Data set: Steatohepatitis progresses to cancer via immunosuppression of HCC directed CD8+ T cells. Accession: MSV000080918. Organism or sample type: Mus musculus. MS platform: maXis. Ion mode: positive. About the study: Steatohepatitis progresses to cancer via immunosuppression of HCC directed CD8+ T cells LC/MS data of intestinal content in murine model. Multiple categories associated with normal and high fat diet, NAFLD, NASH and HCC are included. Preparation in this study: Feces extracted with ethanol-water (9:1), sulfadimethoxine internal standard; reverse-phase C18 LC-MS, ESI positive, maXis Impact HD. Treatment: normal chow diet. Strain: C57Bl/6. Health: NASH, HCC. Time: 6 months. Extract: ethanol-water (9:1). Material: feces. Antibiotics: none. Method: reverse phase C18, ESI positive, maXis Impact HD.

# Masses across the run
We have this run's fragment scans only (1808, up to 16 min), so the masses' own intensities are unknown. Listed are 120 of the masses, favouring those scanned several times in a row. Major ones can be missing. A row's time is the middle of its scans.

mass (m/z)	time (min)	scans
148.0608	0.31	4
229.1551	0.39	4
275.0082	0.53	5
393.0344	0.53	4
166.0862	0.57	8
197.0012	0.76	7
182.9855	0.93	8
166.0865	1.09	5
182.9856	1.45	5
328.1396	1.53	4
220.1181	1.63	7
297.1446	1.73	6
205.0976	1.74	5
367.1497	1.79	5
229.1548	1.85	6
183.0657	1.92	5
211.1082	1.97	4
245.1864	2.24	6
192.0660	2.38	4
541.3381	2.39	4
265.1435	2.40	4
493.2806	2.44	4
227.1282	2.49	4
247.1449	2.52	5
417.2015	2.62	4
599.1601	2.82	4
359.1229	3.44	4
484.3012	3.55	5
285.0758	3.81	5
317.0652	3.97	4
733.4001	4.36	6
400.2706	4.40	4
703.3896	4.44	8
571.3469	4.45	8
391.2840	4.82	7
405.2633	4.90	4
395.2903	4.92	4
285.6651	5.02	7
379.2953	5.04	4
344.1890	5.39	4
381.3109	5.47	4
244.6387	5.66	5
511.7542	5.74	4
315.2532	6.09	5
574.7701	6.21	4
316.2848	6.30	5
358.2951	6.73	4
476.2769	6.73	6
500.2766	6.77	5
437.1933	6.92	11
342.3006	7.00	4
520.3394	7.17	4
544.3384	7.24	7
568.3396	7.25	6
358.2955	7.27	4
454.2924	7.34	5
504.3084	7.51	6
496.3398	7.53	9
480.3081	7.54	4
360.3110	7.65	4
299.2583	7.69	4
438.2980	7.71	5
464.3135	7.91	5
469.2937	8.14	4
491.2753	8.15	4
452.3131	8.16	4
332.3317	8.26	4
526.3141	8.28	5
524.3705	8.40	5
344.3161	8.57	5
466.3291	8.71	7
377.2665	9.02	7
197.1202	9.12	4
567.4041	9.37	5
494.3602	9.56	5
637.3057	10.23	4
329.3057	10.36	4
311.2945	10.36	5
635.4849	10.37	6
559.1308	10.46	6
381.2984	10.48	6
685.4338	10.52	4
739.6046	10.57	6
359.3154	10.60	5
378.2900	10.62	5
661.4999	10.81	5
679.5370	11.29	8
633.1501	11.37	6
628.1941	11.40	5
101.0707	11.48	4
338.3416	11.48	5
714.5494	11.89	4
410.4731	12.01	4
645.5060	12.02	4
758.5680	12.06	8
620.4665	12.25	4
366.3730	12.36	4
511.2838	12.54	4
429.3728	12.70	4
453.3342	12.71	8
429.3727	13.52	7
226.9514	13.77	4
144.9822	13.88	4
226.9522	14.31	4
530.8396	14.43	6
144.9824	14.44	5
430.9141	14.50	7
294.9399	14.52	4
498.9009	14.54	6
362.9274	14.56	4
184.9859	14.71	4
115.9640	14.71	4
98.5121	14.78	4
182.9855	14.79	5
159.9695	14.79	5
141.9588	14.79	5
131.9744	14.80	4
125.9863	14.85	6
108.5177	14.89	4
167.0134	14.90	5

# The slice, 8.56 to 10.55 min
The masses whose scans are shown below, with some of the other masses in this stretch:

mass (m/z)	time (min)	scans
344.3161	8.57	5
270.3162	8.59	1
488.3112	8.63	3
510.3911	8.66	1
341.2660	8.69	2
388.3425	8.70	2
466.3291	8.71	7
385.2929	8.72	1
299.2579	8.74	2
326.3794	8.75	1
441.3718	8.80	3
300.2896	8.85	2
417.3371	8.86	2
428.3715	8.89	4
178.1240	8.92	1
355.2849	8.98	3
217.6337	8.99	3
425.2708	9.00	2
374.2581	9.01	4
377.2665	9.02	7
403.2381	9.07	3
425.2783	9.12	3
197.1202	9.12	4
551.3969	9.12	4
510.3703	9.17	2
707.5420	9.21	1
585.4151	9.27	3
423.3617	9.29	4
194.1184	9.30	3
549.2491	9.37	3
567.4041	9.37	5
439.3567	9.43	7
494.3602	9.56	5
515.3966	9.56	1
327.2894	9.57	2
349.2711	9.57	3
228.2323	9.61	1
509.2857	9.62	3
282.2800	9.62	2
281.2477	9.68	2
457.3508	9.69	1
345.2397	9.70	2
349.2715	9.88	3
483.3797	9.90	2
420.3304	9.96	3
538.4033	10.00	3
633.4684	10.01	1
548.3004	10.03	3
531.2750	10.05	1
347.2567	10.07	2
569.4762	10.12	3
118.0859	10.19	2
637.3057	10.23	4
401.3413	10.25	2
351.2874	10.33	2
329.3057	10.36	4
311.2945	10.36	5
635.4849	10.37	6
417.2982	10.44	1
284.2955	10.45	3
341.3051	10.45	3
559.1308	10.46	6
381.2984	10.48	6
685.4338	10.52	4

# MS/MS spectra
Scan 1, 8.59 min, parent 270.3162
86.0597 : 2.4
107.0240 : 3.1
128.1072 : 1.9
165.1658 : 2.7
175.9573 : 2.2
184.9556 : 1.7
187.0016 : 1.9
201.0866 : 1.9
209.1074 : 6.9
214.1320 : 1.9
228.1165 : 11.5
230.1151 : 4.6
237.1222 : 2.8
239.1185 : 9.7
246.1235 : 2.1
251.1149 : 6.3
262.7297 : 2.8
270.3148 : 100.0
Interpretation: Tentative composition C18H40N+. This scan alone may not settle the call.

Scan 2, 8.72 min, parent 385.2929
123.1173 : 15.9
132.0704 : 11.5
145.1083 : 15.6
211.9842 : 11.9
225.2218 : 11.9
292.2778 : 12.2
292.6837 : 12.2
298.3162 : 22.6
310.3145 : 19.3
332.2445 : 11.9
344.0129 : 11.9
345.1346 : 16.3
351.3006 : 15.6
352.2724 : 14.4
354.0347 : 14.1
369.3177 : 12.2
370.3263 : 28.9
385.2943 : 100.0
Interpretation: By mass alone: 123.1173 C9H15+. No confident formula. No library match.

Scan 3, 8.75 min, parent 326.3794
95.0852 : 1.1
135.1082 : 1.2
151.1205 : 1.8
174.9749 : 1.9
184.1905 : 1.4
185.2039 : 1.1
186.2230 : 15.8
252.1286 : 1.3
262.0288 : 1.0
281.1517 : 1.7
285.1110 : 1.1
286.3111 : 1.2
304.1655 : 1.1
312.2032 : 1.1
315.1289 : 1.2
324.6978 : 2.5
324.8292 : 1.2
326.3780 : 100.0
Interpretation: Tentatively Didecyl-dimethylammonium, CCCCCCCCCC[N+](C)(C)CCCCCCCCCC or a related isomer (C22H48N, [M]+). Estimated probability 0.58.

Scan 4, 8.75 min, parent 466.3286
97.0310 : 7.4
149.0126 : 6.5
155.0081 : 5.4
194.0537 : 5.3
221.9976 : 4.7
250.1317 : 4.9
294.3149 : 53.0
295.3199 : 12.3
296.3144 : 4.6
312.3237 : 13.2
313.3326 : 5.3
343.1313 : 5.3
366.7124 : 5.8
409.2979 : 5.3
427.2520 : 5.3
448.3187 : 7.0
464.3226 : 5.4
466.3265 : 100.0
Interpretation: Assigned product ions: 448.3187 C23H47NO5P+, 312.3237 C20H42NO+, 294.3149 C20H40N+. Composition C23H49NO6P+; not identified further. Estimated probability 0.97.

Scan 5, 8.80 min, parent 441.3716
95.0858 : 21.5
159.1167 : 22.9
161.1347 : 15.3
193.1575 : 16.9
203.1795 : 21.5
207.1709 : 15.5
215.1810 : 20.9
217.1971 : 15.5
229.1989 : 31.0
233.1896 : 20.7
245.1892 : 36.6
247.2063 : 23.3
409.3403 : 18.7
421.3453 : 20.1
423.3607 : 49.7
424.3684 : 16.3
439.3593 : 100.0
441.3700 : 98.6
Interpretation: Neutral losses: H2O to 423.3607. Composition C30H49O2+; not identified further. Estimated probability 0.99.

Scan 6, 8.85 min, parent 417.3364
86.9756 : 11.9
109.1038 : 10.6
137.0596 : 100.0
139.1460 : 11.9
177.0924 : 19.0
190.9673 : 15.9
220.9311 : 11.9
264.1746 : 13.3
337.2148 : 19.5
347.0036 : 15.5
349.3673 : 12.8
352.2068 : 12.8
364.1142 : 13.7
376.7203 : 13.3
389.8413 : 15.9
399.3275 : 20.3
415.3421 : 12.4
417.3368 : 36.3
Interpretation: Neutral losses: H2O to 399.3275. Composition C27H45O3+; not identified further. Some main peaks are unassigned, so the spectrum may be mixed.

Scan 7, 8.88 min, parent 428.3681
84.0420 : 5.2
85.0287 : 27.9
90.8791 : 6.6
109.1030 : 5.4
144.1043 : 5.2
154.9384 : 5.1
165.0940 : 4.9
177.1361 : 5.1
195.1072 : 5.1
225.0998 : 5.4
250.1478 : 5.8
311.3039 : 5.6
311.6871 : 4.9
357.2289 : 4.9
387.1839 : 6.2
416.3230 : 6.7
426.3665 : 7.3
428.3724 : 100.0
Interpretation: By mass alone: 85.0287 C4H5O2+. No confident formula. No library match.

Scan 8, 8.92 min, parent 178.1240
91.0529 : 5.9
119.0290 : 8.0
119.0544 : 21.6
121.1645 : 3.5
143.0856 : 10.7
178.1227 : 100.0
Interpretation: Neutral losses: H2O + NH3 to 143.0856. Composition C11H16NO+; not identified further. This scan alone may not settle the call.

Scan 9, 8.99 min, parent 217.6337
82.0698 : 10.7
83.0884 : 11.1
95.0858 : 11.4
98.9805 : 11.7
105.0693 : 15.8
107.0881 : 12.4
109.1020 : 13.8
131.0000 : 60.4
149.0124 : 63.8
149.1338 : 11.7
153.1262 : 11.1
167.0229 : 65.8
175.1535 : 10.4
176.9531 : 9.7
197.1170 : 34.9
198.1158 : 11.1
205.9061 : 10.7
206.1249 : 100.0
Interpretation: No confident formula. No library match.

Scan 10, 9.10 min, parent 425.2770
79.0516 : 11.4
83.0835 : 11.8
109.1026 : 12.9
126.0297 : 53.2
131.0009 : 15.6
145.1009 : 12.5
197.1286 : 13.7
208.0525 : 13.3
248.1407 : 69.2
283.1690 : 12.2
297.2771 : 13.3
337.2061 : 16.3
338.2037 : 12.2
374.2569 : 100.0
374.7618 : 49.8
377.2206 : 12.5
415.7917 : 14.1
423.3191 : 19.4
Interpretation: By mass alone: 109.1026 C8H13+. No confident formula. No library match.

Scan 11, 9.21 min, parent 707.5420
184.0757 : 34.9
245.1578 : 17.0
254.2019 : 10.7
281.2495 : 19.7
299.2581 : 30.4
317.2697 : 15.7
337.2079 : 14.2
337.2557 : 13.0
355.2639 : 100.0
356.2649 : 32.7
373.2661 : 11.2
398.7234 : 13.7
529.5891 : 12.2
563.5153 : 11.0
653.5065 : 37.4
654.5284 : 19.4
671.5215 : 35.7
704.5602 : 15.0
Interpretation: Neutral losses: 2 H2O to 671.5215, 3 H2O to 653.5065. No confident formula. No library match.

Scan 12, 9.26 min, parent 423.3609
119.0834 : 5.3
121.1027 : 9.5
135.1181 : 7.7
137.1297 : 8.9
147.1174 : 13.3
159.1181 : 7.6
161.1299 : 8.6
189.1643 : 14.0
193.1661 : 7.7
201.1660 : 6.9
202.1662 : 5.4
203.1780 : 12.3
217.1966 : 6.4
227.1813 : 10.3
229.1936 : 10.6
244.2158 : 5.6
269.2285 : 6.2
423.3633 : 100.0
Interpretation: Tentative composition C30H47O+.

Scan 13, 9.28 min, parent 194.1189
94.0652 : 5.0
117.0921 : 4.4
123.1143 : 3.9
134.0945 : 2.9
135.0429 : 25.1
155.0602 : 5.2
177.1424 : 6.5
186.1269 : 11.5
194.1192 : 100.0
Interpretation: C11H16NO2+; most likely C11H15NO2 as [M+H]+. No structure assigned. This scan alone may not settle the call. Estimated probability 0.85.
Chance of each structure for C11H15NO2 [M+H]+:
- 0.06 1,3-Benzodioxolylbutanamine, CCC(N)Cc1ccc2c(c1)OCO2
- 0.06 CNC(C)Cc1cccc(C(=O)O)c1 (in silico)
- 0.88 something else

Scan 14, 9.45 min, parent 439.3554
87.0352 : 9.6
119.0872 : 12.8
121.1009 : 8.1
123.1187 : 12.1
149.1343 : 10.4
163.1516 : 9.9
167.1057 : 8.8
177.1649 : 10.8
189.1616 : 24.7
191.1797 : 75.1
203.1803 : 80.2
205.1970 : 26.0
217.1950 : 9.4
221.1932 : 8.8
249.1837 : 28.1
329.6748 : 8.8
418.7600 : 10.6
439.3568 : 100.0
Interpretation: Composition C30H47O2+; not identified further. Estimated probability 1.00. Likely class: Prenol lipids.

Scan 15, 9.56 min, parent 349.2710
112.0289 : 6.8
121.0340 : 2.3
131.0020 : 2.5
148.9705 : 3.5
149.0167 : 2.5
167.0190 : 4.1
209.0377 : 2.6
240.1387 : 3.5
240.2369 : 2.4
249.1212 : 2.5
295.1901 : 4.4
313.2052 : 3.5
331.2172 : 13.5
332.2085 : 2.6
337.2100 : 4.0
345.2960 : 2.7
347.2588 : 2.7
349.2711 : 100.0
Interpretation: Composition C20H38NaO3+; not identified further. Another ion of the same compound would help confirm this.

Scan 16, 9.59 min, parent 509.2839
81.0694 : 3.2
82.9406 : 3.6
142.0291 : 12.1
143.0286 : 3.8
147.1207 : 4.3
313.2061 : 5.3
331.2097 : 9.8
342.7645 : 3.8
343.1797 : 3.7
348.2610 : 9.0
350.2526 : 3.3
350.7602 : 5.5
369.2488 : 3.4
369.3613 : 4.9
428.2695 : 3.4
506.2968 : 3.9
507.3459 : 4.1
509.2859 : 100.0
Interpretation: Tentative composition C29H42NaO6+. Another ion of the same compound would help confirm this.

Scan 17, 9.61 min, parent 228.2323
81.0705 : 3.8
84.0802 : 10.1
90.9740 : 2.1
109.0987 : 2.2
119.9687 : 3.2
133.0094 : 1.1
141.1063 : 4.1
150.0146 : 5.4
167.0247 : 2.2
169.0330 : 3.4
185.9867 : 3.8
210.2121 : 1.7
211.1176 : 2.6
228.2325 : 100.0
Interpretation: Composition C14H30NO+; not identified further. This scan alone may not settle the call.

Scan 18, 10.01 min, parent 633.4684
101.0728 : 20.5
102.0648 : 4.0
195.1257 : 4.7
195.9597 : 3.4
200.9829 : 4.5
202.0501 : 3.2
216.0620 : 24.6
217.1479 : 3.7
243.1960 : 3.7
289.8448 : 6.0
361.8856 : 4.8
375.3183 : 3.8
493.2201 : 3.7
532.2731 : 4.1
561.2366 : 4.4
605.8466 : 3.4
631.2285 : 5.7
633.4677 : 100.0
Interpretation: Tentative composition C36H66NaO7+. Another ion of the same compound would help confirm this.

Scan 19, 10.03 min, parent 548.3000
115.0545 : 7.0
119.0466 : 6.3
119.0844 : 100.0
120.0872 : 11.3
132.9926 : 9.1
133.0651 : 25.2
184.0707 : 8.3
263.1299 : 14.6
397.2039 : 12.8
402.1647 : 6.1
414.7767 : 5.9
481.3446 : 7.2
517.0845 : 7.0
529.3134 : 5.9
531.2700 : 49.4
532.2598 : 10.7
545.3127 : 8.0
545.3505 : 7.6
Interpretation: Neutral losses: NH3 to 531.2700. C33H42NO6+; most likely C33H38O6 as [M+NH4]+. No structure assigned. This scan alone may not settle the call. Estimated probability 0.83.

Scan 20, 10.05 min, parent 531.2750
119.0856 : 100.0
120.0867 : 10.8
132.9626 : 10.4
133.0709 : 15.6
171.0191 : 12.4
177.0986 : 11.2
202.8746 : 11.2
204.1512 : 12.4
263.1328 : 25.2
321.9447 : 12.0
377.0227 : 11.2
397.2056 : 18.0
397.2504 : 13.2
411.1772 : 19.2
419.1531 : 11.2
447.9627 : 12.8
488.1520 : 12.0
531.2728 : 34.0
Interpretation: Elutes with scan 19, and together they fit one molecule, C33H38O6, as [M+NH4]+ there and [M+H]+ here. The ion is then C33H39O6+.

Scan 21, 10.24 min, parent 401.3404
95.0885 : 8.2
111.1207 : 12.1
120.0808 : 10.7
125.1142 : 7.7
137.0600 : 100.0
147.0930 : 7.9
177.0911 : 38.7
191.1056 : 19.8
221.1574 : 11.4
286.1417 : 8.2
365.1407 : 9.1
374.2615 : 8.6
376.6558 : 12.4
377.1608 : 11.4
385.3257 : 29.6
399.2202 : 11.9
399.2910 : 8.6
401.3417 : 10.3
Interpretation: No confident formula. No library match.

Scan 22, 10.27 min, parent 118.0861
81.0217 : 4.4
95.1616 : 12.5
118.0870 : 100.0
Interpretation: Tentative composition C5H12NO2+. This scan alone may not settle the call.

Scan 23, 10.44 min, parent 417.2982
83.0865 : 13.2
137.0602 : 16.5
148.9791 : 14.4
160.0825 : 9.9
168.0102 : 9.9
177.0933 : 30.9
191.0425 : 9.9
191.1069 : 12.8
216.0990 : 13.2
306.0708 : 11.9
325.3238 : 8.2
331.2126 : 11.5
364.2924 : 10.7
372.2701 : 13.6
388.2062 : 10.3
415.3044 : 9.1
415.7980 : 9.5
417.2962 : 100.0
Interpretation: By mass alone: 83.0865 C6H11+. No confident formula. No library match.

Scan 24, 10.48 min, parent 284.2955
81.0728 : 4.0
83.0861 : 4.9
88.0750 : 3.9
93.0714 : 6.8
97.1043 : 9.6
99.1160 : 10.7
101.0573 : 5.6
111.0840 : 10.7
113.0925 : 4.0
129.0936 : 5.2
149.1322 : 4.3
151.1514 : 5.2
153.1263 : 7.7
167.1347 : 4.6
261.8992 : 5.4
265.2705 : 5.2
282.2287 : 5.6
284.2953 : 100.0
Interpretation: Tentative composition C18H38NO+.

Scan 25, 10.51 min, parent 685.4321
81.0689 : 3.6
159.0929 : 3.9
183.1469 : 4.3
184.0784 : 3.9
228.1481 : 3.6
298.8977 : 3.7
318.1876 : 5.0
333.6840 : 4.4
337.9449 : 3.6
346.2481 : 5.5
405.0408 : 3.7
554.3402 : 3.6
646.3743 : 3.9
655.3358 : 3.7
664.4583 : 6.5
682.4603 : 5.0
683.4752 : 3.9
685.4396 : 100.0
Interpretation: Tentative composition C42H63NaO4P+. Another ion of the same compound would help confirm this.

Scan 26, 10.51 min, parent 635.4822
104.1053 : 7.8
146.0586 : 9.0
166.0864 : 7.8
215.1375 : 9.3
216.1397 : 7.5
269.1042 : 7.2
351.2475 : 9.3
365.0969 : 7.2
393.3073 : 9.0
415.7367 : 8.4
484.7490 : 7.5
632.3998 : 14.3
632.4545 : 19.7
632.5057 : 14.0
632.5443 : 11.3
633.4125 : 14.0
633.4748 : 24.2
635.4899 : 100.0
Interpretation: Tentative composition C36H68NaO7+. This scan alone may not settle the call.

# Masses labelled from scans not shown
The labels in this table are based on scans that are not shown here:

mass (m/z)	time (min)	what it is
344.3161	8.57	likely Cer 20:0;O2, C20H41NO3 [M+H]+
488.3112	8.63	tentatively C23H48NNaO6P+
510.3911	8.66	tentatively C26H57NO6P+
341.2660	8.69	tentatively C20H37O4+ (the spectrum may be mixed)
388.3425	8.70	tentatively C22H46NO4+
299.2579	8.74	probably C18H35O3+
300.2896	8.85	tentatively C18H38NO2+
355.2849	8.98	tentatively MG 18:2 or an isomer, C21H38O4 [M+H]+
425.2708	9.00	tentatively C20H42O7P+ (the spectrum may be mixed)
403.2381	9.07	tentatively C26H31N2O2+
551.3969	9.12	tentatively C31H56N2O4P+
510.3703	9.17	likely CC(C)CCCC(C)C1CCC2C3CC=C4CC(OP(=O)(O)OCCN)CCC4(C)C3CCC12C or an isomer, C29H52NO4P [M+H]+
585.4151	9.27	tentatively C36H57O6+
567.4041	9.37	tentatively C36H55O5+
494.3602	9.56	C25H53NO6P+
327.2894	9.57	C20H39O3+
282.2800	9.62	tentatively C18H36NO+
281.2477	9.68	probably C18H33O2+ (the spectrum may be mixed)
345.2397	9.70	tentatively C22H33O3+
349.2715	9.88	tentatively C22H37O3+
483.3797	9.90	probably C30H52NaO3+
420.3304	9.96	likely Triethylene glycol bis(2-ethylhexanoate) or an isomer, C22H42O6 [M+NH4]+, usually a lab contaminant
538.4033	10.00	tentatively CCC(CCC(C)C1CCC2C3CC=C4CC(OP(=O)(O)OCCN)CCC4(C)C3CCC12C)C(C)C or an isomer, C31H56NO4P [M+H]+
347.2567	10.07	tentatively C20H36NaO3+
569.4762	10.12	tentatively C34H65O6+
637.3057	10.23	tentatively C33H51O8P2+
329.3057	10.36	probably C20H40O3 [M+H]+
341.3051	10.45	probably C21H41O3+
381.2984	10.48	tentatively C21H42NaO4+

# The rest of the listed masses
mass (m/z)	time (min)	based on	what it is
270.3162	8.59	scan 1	tentatively C18H40N+
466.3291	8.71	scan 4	C23H49NO6P+
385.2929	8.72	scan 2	unlabelled
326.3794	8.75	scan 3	tentatively Didecyl-dimethylammonium or an isomer, C22H48N [M]+, usually a lab contaminant
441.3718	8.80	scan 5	C30H49O2+
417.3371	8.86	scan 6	probably C27H45O3+ (the spectrum may be mixed)
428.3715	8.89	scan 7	unlabelled
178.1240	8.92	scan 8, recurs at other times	probably C11H16NO+ (perhaps background, or a peak's tail)
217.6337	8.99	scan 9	unlabelled
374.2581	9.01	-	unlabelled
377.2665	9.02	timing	probably [M+Na]+ of the molecule that gives 355.2849 (tentatively MG 18:2 or an isomer)
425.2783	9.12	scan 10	unlabelled
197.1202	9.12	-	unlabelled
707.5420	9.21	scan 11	unlabelled
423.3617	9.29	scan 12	tentatively C30H47O+
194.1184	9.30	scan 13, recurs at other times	probably C11H15NO2 [M+H]+ (perhaps background, or a peak's tail)
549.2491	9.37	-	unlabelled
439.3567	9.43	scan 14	C30H47O2+
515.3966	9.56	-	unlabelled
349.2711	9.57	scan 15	probably C20H38NaO3+
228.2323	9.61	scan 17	probably C14H30NO+
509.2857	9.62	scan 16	tentatively C29H42NaO6+
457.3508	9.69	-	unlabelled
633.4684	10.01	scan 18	tentatively C36H66NaO7+
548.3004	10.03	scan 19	probably C33H38O6 [M+NH4]+
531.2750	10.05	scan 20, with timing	probably [M+H]+ of the molecule that gives 548.3004 (C33H38O6)
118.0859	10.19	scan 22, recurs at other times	tentatively C5H12NO2+ (perhaps background, or a peak's tail)
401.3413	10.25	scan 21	unlabelled
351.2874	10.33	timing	probably [M+Na]+ of the molecule that gives 329.3057 (C20H40O3)
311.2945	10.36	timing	probably [M+H-H2O]+ of the molecule that gives 329.3057 (C20H40O3)
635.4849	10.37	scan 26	tentatively C36H68NaO7+
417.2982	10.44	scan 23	unlabelled
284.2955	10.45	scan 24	tentatively C18H38NO+
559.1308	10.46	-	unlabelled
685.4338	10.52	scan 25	tentatively C42H63NaO4P+

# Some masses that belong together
- At 8.98 min, 2 masses probably come from one molecule, tentatively MG 18:2 or an isomer (C21H38O4): 355.2849 [M+H]+ and 377.2665 [M+Na]+.
- At 10.03 min, 2 masses probably come from one molecule, C33H38O6: 548.3004 [M+NH4]+ and 531.2750 [M+H]+.
- At 10.36 min, 3 masses probably come from one molecule, C20H40O3: 329.3057 [M+H]+, 351.2874 [M+Na]+ and 311.2945 [M+H-H2O]+.